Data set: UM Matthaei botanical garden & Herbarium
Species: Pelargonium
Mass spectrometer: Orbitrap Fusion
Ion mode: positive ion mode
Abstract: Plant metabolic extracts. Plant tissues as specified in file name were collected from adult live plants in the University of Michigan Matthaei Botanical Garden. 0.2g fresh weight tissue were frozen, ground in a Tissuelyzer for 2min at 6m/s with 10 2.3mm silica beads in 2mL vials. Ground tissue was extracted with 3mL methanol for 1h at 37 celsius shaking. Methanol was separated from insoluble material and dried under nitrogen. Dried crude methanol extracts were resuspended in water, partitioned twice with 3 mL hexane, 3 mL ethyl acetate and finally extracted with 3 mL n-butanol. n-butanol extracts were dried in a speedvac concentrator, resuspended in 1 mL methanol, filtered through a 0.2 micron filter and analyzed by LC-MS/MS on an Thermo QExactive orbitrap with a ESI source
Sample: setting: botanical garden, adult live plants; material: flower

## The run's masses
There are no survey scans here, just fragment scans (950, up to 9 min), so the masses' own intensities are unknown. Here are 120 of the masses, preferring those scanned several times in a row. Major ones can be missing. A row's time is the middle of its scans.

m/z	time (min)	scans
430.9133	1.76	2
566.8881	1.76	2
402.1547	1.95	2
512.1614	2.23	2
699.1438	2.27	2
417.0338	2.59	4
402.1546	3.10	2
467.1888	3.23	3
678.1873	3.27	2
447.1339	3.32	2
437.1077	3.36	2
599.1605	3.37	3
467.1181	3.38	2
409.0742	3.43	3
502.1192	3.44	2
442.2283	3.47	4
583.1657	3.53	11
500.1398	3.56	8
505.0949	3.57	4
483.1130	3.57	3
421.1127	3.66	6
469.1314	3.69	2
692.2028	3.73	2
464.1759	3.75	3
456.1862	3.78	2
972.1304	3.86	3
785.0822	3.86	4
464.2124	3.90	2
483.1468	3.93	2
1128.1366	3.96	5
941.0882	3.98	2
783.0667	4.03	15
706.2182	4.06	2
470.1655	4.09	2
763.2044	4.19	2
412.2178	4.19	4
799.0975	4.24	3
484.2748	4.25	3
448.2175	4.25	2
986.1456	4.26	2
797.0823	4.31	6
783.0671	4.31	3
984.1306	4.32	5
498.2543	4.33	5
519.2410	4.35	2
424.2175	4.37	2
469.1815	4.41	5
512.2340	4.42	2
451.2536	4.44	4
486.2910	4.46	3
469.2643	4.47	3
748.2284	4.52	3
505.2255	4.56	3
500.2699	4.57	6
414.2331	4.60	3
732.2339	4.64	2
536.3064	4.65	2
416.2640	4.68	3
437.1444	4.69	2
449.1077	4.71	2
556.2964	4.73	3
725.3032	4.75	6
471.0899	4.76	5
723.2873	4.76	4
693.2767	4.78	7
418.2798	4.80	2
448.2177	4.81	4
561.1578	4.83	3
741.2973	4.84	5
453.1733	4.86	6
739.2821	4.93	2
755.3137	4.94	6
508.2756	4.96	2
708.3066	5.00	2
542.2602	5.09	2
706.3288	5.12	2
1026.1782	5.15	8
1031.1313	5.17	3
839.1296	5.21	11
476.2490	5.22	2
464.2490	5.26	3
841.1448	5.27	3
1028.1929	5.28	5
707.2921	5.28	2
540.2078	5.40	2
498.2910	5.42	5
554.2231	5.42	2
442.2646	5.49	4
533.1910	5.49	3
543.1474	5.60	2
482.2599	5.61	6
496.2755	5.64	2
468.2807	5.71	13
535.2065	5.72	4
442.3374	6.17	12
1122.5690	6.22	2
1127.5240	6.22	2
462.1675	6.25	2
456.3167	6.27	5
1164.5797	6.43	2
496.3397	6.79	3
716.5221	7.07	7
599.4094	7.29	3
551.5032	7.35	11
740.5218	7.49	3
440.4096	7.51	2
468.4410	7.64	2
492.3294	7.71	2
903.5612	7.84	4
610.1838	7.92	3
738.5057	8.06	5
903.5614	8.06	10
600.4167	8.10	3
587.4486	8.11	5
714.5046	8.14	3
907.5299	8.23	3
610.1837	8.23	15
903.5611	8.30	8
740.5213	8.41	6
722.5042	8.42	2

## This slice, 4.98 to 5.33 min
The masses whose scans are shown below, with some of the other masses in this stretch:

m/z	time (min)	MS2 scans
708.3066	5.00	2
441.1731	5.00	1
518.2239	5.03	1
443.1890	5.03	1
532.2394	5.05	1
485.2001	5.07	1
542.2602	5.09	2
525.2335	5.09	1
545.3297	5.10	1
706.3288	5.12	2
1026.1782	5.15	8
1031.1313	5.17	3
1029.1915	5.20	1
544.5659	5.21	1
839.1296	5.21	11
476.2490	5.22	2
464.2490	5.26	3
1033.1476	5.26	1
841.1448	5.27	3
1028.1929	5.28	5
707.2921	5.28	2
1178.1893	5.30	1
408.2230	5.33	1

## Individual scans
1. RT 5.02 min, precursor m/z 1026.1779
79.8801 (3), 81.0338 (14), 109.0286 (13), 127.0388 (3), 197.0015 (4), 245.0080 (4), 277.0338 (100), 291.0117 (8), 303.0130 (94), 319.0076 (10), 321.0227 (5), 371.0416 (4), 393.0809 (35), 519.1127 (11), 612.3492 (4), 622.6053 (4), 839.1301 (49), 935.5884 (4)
Tentative composition C45H40NO27+. Class: Tannins.
Fragment ions: 839.1301 C38H31O22+ loss of C7H9NO5; 519.1127 C24H23O13+; 393.0809 C18H17O10+; 277.0338 C13H9O7+; 109.0286 C6H5O2+; 81.0338 C5H5O+

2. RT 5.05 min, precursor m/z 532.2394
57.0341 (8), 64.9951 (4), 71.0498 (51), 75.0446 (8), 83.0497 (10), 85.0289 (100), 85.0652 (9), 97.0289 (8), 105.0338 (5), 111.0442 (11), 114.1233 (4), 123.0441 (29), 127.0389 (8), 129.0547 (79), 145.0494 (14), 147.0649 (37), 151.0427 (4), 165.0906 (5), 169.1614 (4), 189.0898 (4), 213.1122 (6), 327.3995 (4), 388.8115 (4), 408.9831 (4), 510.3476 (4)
Ion C24H38NO12+, likely [M+NH4]+ of C24H34O12; structure open.
Fragment ions: 213.1122 C11H17O4+; 165.0906 C10H13O2+; 147.0649 C6H11O4+; 145.0494 C6H9O4+; 129.0547 C6H9O3+; 127.0389 C6H7O3+; 123.0441 C7H7O2+; 111.0442 C6H7O2+; 105.0338 C7H5O+; 97.0289 C5H5O2+; 85.0652 C5H9O+; 85.0289 C4H5O2+; 83.0497 C5H7O+; 75.0446 C3H7O2+; 71.0498 C4H7O+; 57.0341 C3H5O+

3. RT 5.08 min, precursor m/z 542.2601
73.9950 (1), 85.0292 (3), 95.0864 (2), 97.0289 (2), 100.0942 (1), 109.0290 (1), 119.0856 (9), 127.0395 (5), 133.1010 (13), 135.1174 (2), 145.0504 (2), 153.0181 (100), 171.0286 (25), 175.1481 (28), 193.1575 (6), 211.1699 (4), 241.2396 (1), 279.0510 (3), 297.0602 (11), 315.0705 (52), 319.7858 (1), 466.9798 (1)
[M+NH4]+ of C26H36O11; a weak lead is CC1=CC(=O)CC(C)(C)C1CCC(C)OC1OC(COC(=O)c2cc(O)c(O)c(O)c2)C(O)C(O)C1O or something close to it.
Possible structures for C26H36O11 [M+NH4]+ (probability): CC1=CC(=O)CC(C)(C)C1CCC(C)OC1OC(COC(=O)c2cc(O)c(O)c(O)c2)C(O)C(O)C1O, p=28%; not listed, p=72%
Fragment ions: 315.0705 C13H15O9+; 297.0602 C13H13O8+; 175.1481 C13H19+; 171.0286 C7H7O5+; 153.0181 C7H5O4+; 133.1010 C10H13+; 127.0395 C6H7O3+; 119.0856 C9H11+

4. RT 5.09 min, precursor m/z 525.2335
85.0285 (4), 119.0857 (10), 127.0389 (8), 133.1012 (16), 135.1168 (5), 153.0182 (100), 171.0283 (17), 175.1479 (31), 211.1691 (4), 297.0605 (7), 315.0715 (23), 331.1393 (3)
Appears at about the same time as scan 3, and together they fit one molecule, C26H36O11, as [M+NH4]+ there and [M+H]+ here. Going by this scan only: Level 3: C26H36O11 | [M+H]+ | CC1=C(CCC(C)OC2OC(COC(=O)c3cc(O)c(O)c(O)c3)C(O)C(O)C2O)C(C)(C)CC(=O)C1 or isomer.
Fragment ions: 315.0715 C13H15O9+; 297.0605 C13H13O8+; 211.1691 C13H23O2+; 175.1479 C13H19+; 171.0283 C7H7O5+; 153.0182 C7H5O4+; 135.1168 C10H15+; 133.1012 C10H13+; 127.0389 C6H7O3+; 119.0857 C9H11+; 85.0285 C4H5O2+

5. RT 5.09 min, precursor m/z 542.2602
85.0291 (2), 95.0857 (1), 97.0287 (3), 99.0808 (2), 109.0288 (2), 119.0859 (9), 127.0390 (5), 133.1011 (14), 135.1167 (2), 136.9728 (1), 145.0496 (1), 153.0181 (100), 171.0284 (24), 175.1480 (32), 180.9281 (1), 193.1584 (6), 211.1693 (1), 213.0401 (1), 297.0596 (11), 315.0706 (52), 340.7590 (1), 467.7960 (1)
[M+NH4]+ of C26H36O11; a weak lead is CC1=CC(=O)CC(C)(C)C1CCC(C)OC1OC(COC(=O)c2cc(O)c(O)c(O)c2)C(O)C(O)C1O or something close to it.
Possible structures for C26H36O11 [M+NH4]+ (probability): CC1=CC(=O)CC(C)(C)C1CCC(C)OC1OC(COC(=O)c2cc(O)c(O)c(O)c2)C(O)C(O)C1O, p=28%; not listed, p=72%
Fragment ions: 315.0706 C13H15O9+; 297.0596 C13H13O8+; 193.1584 C13H21O+; 175.1480 C13H19+; 171.0284 C7H7O5+; 153.0181 C7H5O4+; 133.1011 C10H13+; 127.0390 C6H7O3+; 119.0859 C9H11+

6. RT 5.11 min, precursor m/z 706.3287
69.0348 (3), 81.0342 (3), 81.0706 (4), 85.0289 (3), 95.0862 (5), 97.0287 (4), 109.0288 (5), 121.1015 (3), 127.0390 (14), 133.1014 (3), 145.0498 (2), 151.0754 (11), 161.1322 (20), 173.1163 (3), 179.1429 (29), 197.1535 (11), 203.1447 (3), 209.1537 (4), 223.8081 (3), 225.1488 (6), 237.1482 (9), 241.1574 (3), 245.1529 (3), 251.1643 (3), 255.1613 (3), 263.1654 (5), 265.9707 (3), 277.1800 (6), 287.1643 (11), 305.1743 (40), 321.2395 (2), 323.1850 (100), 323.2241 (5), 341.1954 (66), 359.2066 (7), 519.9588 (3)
Tentative composition C32H52NO16+. This scan alone may not settle the call.
Fragment ions: 359.2066 C18H31O7+; 341.1954 C18H29O6+; 323.1850 C18H27O5+; 305.1743 C18H25O4+; 287.1643 C18H23O3+; 277.1800 C17H25O3+; 237.1482 C14H21O3+; 225.1488 C13H21O3+; 197.1535 C12H21O2+; 179.1429 C12H19O+; 161.1322 C12H17+; 151.0754 C9H11O2+; 127.0390 C6H7O3+; 109.0288 C6H5O2+; 95.0862 C7H11+

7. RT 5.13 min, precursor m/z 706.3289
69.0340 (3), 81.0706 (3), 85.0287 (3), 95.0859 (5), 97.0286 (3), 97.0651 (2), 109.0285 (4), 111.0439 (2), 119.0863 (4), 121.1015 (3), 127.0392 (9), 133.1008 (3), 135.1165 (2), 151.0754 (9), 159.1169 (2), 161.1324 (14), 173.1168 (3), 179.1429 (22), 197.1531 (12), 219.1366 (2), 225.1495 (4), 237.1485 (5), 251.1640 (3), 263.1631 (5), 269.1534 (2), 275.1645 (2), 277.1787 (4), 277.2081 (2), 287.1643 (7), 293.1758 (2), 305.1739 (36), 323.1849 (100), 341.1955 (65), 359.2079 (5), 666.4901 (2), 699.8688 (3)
Tentative composition C32H52NO16+. This scan alone may not settle the call.
Fragment ions: 359.2079 C18H31O7+; 341.1955 C18H29O6+; 323.1849 C18H27O5+; 305.1739 C18H25O4+; 287.1643 C18H23O3+; 237.1485 C14H21O3+; 225.1495 C13H21O3+; 197.1531 C12H21O2+; 179.1429 C12H19O+; 161.1324 C12H17+; 151.0754 C9H11O2+; 127.0392 C6H7O3+; 119.0863 C9H11+; 109.0285 C6H5O2+; 95.0859 C7H11+

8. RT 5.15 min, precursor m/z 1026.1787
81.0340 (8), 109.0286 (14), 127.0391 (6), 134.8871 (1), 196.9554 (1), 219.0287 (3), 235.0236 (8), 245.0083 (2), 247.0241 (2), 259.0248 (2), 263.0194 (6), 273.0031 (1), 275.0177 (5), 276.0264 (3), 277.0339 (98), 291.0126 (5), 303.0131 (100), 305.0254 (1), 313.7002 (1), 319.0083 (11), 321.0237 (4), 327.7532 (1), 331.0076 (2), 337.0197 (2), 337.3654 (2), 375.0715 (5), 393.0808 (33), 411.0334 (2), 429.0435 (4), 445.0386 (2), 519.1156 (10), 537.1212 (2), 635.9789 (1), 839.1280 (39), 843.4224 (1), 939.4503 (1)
Tentative composition C45H40NO27+. Class: Tannins.
Fragment ions: 839.1280 C38H31O22+ loss of C7H9NO5; 393.0808 C18H17O10+; 375.0715 C18H15O9+; 291.0126 C13H7O8+; 277.0339 C13H9O7+; 275.0177 C13H7O7+; 263.0194 C12H7O7+; 235.0236 C11H7O6+; 127.0391 C6H7O3+; 109.0286 C6H5O2+; 81.0340 C5H5O+

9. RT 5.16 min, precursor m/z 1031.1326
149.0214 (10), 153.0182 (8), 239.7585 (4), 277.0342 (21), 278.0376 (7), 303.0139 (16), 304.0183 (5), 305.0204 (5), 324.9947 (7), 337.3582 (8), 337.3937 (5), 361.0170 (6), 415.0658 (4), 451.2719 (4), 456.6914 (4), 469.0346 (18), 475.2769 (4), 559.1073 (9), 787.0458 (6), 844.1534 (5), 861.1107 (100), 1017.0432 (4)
Tentative composition C45H36NaO27+. Class: Tannins. This ion alone may not settle the call.
Fragment ions: 861.1107 C38H30NaO22+ loss of C7H6O5; 415.0658 C20H15O10+; 361.0170 C14H10NaO10+; 277.0342 C13H9O7+; 153.0182 C7H5O4+; 149.0214 C6H6NaO3+

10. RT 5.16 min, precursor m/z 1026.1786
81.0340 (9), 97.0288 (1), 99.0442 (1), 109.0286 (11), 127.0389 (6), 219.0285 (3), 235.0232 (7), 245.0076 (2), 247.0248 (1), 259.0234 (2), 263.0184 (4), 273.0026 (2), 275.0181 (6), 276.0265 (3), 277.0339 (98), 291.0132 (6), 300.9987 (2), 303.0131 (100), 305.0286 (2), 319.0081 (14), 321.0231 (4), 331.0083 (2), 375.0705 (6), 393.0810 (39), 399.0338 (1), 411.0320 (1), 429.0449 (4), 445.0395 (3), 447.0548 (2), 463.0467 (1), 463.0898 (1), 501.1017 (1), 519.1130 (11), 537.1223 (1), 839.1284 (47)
Tentative composition C45H40NO27+. Class: Tannins.
Fragment ions: 839.1284 C38H31O22+ loss of C7H9NO5; 519.1130 C24H23O13+; 429.0449 C20H13O11+; 393.0810 C18H17O10+; 375.0705 C18H15O9+; 321.0231 C14H9O9+; 291.0132 C13H7O8+; 277.0339 C13H9O7+; 275.0181 C13H7O7+; 263.0184 C12H7O7+; 235.0232 C11H7O6+; 127.0389 C6H7O3+; 109.0286 C6H5O2+; 81.0340 C5H5O+

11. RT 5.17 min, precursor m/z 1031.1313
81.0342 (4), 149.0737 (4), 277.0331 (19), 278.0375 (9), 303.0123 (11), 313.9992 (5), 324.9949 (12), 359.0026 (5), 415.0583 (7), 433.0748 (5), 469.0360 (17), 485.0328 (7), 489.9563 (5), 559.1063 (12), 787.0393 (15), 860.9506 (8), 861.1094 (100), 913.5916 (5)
Tentative composition C45H36NaO27+. Class: Tannins. This ion alone may not settle the call.
Fragment ions: 861.1094 C38H30NaO22+ loss of C7H6O5; 485.0328 C20H14NaO13+; 433.0748 C18H18NaO11+; 303.0123 C12H8NaO8+; 277.0331 C11H10NaO7+; 81.0342 C5H5O+

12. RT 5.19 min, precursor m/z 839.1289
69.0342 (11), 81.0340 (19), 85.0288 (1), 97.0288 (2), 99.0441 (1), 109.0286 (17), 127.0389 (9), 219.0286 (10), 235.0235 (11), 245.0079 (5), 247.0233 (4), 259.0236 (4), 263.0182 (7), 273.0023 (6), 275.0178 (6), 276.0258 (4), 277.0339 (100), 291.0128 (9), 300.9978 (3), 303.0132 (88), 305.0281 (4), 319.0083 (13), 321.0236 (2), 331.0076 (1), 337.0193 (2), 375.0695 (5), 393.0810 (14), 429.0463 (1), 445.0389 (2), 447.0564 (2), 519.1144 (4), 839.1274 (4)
The ion is C38H31O22+. Class: Tannins.
Fragment ions: 839.1274 precursor; 393.0810 C18H17O10+; 291.0128 C13H7O8+; 277.0339 C13H9O7+; 275.0178 C13H7O7+; 263.0182 C12H7O7+; 259.0236 C13H7O6+; 247.0233 C12H7O6+; 235.0235 C11H7O6+; 219.0286 C11H7O5+; 127.0389 C6H7O3+; 109.0286 C6H5O2+; 81.0340 C5H5O+; 69.0342 C4H5O+

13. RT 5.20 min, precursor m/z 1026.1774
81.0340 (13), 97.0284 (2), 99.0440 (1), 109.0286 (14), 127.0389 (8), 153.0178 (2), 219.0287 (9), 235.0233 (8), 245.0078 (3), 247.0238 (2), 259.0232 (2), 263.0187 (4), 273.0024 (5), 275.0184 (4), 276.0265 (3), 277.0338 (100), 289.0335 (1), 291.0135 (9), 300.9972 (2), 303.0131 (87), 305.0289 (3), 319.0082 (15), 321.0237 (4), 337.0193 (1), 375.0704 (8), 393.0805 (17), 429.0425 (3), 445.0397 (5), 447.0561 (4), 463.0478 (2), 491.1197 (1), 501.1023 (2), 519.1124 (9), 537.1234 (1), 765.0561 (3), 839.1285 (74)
Tentative composition C45H40NO27+. Class: Tannins.
Fragment ions: 839.1285 C38H31O22+ loss of C7H9NO5; 519.1124 C24H23O13+; 445.0397 C20H13O12+; 393.0805 C18H17O10+; 375.0704 C18H15O9+; 291.0135 C13H7O8+; 277.0338 C13H9O7+; 275.0184 C13H7O7+; 235.0233 C11H7O6+; 219.0287 C11H7O5+; 127.0389 C6H7O3+; 109.0286 C6H5O2+; 81.0340 C5H5O+

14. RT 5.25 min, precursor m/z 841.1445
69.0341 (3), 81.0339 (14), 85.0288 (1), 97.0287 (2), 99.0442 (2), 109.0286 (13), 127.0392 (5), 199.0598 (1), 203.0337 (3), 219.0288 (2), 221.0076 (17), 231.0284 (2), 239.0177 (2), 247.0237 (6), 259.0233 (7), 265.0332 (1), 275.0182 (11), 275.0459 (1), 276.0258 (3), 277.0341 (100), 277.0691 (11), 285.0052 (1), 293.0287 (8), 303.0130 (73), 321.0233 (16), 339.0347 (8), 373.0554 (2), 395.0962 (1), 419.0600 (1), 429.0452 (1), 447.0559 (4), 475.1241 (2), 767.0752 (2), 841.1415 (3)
Tentative composition C38H33O22+.
Fragment ions: 841.1415 precursor; 339.0347 C14H11O10+; 321.0233 C14H9O9+; 293.0287 C13H9O8+; 277.0341 C13H9O7+; 275.0182 C13H7O7+; 259.0233 C13H7O6+; 247.0237 C12H7O6+; 127.0392 C6H7O3+; 109.0286 C6H5O2+; 81.0339 C5H5O+

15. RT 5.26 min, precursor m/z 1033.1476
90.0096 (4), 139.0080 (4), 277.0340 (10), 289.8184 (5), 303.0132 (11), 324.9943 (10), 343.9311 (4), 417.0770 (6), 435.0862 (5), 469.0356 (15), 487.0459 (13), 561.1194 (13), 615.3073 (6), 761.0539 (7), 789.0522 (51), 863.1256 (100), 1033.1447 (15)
Ion C45H38NaO27+, likely [M+Na]+ of C45H38O27; structure open. Class: Tannins. This ion alone may not settle the call.
Fragment ions: 1033.1447 precursor; 863.1256 C38H32NaO22+ loss of C7H6O5; 789.0522 C34H22NaO21+; 435.0862 C27H15O6+; 277.0340 C13H9O7+

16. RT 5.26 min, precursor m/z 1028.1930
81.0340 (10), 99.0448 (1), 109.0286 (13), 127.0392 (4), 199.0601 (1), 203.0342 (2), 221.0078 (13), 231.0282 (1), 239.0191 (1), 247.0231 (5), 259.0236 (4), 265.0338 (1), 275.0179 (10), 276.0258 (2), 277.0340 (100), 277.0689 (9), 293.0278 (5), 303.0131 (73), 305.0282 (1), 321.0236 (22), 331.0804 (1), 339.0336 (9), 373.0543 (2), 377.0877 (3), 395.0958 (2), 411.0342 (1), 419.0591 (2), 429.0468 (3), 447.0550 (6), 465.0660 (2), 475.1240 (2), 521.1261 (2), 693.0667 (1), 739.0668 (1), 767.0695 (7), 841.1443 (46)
Appears at about the same time as scan 15, and together they fit one molecule, C45H38O27, as [M+Na]+ there and [M+NH4]+ here. That would make the ion C45H42NO27+.
Possible structures for C45H38O27 [M+NH4]+ (probability): CCCCOC(=O)CC1C(=O)OC2C3COC(=O)c4cc(O)c(O)c(O)c4-c4c(cc(O)c(O)c4O)C(=O)OC2C(OC(=O)c2cc(O)c(O)c4c2C1C(O)C(=O)O4)C(OC(=O)c1cc(O)c(O)c(O)c1)O3 (in silico), p=15%; not listed, p=85%
Fragment ions: 841.1443 C38H33O22+ loss of C7H9NO5; 447.0550 C20H15O12+; 339.0336 C14H11O10+; 321.0236 C14H9O9+; 277.0340 C13H9O7+; 275.0179 C13H7O7+; 247.0231 C12H7O6+; 127.0392 C6H7O3+; 109.0286 C6H5O2+; 81.0340 C5H5O+

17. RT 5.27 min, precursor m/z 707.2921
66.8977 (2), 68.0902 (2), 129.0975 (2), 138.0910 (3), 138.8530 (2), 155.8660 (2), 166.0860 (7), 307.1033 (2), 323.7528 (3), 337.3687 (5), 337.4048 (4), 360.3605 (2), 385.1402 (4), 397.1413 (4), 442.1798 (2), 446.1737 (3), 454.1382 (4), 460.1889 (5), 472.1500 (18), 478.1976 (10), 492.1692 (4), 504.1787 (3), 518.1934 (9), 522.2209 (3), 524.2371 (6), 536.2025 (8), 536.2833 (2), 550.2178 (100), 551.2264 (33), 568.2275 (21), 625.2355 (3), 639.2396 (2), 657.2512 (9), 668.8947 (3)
Ion C36H43N4O11+, likely [M+H]+ of C36H42N4O11; structure open.
Fragment ions: 568.2275 C29H34N3O9+ loss of C7H9NO2; 550.2178 C29H32N3O8+ loss of C7H11NO3; 536.2025 C28H30N3O8+ loss of C8H13NO3; 518.1934 C28H28N3O7+ loss of C8H15NO4; 478.1976 C26H28N3O6+; 472.1500 C26H22N3O6+; 166.0860 C9H12NO2+

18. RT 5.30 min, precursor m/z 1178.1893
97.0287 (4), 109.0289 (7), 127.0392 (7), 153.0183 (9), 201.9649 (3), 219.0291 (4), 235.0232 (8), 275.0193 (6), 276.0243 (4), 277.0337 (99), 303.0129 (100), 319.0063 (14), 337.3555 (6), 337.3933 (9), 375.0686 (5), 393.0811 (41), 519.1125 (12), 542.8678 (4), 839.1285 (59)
By mass alone: 127.0392 C6H7O3+, 109.0289 C6H5O2+. Formula: undetermined. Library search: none.

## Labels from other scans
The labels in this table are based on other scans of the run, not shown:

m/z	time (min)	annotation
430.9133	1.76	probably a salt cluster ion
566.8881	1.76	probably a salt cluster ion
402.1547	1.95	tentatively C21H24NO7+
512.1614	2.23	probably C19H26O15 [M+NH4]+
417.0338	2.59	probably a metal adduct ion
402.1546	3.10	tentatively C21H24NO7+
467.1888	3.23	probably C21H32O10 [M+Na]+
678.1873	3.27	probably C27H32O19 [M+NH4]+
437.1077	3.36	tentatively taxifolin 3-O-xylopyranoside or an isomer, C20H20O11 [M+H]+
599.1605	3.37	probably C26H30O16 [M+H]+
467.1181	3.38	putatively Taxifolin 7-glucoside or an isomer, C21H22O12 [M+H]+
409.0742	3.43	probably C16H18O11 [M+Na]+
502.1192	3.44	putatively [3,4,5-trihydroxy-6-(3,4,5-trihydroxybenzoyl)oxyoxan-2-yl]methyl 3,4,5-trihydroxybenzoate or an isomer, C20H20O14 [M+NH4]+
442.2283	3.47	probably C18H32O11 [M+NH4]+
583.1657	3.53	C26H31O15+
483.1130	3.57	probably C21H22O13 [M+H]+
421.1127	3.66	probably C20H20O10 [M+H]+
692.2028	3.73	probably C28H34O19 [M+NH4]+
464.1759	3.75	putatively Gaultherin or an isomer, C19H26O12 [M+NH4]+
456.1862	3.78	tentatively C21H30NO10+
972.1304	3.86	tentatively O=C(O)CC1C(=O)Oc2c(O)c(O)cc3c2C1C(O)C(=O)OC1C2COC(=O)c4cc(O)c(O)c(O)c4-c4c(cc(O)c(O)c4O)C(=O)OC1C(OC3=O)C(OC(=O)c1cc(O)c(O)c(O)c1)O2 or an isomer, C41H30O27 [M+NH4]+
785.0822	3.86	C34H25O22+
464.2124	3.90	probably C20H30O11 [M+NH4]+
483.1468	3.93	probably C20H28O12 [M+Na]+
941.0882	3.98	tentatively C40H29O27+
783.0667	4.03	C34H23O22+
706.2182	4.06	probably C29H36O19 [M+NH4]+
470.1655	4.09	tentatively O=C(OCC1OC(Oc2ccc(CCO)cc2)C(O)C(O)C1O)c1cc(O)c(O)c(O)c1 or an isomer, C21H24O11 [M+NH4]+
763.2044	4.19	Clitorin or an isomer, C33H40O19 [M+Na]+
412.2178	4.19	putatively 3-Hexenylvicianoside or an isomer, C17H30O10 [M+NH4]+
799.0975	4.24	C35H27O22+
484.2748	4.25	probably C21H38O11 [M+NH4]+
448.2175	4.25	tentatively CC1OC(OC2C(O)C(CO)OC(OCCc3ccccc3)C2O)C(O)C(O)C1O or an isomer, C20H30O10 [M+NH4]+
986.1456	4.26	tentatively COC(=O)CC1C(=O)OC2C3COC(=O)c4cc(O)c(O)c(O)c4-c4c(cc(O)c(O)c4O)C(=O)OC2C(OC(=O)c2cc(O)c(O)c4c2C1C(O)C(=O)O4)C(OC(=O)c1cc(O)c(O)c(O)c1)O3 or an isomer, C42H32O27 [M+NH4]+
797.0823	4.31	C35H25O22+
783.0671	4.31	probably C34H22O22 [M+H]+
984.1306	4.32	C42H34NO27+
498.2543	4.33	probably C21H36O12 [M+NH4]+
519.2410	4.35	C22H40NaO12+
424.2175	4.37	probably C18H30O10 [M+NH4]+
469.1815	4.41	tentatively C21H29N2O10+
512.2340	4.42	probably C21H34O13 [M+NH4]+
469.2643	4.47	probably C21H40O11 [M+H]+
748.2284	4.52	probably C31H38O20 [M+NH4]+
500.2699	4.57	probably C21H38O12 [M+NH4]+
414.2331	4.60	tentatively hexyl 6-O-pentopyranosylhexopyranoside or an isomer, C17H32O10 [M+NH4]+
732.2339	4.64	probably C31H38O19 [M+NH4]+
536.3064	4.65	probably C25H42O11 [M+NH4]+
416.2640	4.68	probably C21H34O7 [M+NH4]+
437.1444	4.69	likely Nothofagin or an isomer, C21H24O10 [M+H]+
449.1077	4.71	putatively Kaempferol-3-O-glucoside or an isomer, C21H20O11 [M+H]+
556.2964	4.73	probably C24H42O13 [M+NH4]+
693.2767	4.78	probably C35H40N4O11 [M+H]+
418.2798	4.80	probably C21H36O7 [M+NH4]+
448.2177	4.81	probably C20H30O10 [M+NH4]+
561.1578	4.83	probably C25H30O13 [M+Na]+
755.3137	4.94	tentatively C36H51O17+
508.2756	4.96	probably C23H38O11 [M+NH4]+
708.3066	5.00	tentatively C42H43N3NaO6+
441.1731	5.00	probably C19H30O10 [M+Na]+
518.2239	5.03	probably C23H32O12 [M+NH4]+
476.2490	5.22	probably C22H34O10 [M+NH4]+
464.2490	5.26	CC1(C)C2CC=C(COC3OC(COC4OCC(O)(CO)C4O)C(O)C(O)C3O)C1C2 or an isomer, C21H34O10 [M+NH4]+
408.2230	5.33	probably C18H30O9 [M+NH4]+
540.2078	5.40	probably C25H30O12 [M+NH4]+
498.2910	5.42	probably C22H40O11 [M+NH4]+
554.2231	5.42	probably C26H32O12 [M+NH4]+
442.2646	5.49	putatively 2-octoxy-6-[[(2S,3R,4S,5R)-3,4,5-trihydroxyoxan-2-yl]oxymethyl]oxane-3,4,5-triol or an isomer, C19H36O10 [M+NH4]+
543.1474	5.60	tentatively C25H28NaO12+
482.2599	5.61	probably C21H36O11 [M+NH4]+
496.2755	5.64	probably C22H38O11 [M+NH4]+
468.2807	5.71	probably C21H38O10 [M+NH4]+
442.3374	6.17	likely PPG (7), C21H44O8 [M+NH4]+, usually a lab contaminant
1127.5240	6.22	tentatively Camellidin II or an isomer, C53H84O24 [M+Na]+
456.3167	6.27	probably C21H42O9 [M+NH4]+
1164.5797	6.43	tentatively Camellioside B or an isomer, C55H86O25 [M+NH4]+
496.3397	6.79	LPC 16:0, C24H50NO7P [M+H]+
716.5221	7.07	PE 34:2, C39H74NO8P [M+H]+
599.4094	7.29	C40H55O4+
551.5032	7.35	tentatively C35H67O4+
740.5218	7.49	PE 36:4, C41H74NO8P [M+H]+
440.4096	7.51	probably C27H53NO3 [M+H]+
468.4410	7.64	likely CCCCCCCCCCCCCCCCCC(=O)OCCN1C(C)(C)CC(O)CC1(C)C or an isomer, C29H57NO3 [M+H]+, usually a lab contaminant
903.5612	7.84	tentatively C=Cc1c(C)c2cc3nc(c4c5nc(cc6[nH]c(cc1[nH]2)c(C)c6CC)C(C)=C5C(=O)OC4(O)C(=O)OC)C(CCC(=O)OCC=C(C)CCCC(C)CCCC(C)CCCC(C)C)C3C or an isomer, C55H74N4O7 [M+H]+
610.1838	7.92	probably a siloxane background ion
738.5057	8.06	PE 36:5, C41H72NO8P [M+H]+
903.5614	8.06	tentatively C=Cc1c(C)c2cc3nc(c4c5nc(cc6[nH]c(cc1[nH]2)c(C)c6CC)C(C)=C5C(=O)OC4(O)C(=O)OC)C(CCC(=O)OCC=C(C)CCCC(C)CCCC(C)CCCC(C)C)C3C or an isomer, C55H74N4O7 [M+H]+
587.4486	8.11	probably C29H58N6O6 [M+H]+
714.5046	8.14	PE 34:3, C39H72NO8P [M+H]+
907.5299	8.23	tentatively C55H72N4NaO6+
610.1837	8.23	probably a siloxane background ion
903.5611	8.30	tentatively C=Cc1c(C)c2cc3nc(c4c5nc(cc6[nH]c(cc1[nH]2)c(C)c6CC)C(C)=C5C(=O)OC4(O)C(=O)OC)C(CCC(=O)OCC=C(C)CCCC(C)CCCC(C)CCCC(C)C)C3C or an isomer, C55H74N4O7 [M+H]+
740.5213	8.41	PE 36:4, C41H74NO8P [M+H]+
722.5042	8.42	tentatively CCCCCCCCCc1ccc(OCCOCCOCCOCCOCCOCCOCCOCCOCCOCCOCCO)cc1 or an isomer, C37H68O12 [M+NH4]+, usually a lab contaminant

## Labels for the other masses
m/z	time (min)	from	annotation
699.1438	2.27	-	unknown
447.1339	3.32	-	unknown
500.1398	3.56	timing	probably [M+NH4]+ of the molecule that gives 483.1130 (C21H22O13)
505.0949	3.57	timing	probably [M+Na]+ of the molecule that gives 483.1130 (C21H22O13)
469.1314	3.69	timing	probably [M+Na]+ of the molecule that gives 464.1759 (putatively Gaultherin or an isomer)
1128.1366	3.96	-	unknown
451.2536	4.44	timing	probably [M+H-H2O]+ of the molecule that gives 469.2643 (C21H40O11)
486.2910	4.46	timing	probably [M+NH4]+ of the molecule that gives 469.2643 (C21H40O11)
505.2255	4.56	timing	probably [M+Na]+ of the molecule that gives 500.2699 (C21H38O12)
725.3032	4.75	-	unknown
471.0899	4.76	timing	probably [M+Na]+ of the molecule that gives 449.1077 (putatively Kaempferol-3-O-glucoside or an isomer)
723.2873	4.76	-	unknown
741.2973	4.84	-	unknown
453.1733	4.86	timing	probably [M+Na]+ of the molecule that gives 448.2177 (C20H30O10)
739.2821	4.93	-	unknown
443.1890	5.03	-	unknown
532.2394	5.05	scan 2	probably C24H34O12 [M+NH4]+
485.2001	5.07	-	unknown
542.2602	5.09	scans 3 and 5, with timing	tentatively CC1=CC(=O)CC(C)(C)C1CCC(C)OC1OC(COC(=O)c2cc(O)c(O)c(O)c2)C(O)C(O)C1O or an isomer, C26H36O11 [M+NH4]+, though it may just be [M+NH4]+ of the molecule that gives 525.2335 (C26H36O11)
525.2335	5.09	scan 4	tentatively CC1=C(CCC(C)OC2OC(COC(=O)c3cc(O)c(O)c(O)c3)C(O)C(O)C2O)C(C)(C)CC(=O)C1 or an isomer, C26H36O11 [M+H]+
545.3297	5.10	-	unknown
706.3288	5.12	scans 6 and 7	tentatively C32H52NO16+
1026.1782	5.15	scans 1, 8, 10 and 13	tentatively C45H40NO27+
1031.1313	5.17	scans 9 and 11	tentatively C45H36NaO27+
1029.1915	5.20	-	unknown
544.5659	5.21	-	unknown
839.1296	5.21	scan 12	C38H31O22+
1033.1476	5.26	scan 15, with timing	probably [M+Na]+ of the molecule that gives 1028.1929 (C45H38O27)
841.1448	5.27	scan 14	tentatively C38H33O22+
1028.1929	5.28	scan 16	probably C45H38O27 [M+NH4]+
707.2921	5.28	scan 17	probably C36H42N4O11 [M+H]+
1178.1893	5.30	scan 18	unknown
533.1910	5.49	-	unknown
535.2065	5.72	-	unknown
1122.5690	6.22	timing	probably [M+NH4]+ of the molecule that gives 1127.5240 (tentatively Camellidin II or an isomer)
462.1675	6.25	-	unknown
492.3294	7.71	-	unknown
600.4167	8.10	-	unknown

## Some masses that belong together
- At 3.57 min, 3 masses probably come from one molecule, C21H22O13: 483.1130 [M+H]+, 505.0949 [M+Na]+ and 500.1398 [M+NH4]+.
- At 3.75 min, 2 masses probably come from one molecule, putatively Gaultherin or an isomer (C19H26O12): 464.1759 [M+NH4]+ and 469.1314 [M+Na]+.
- At 4.47 min, 3 masses probably come from one molecule, C21H40O11: 469.2643 [M+H]+, 486.2910 [M+NH4]+ and 451.2536 [M+H-H2O]+.
- At 4.57 min, 2 masses probably come from one molecule, C21H38O12: 500.2699 [M+NH4]+ and 505.2255 [M+Na]+.
- At 4.71 min, 2 masses probably come from one molecule, putatively Kaempferol-3-O-glucoside or an isomer (C21H20O11): 449.1077 [M+H]+ and 471.0899 [M+Na]+.
- At 4.81 min, 2 masses probably come from one molecule, C20H30O10: 448.2177 [M+NH4]+ and 453.1733 [M+Na]+.
- At 5.28 min, 2 masses probably come from one molecule, C45H38O27: 1028.1929 [M+NH4]+ and 1033.1476 [M+Na]+.
- At 6.22 min, 2 masses probably come from one molecule, tentatively Camellidin II or an isomer (C53H84O24): 1127.5240 [M+Na]+ and 1122.5690 [M+NH4]+.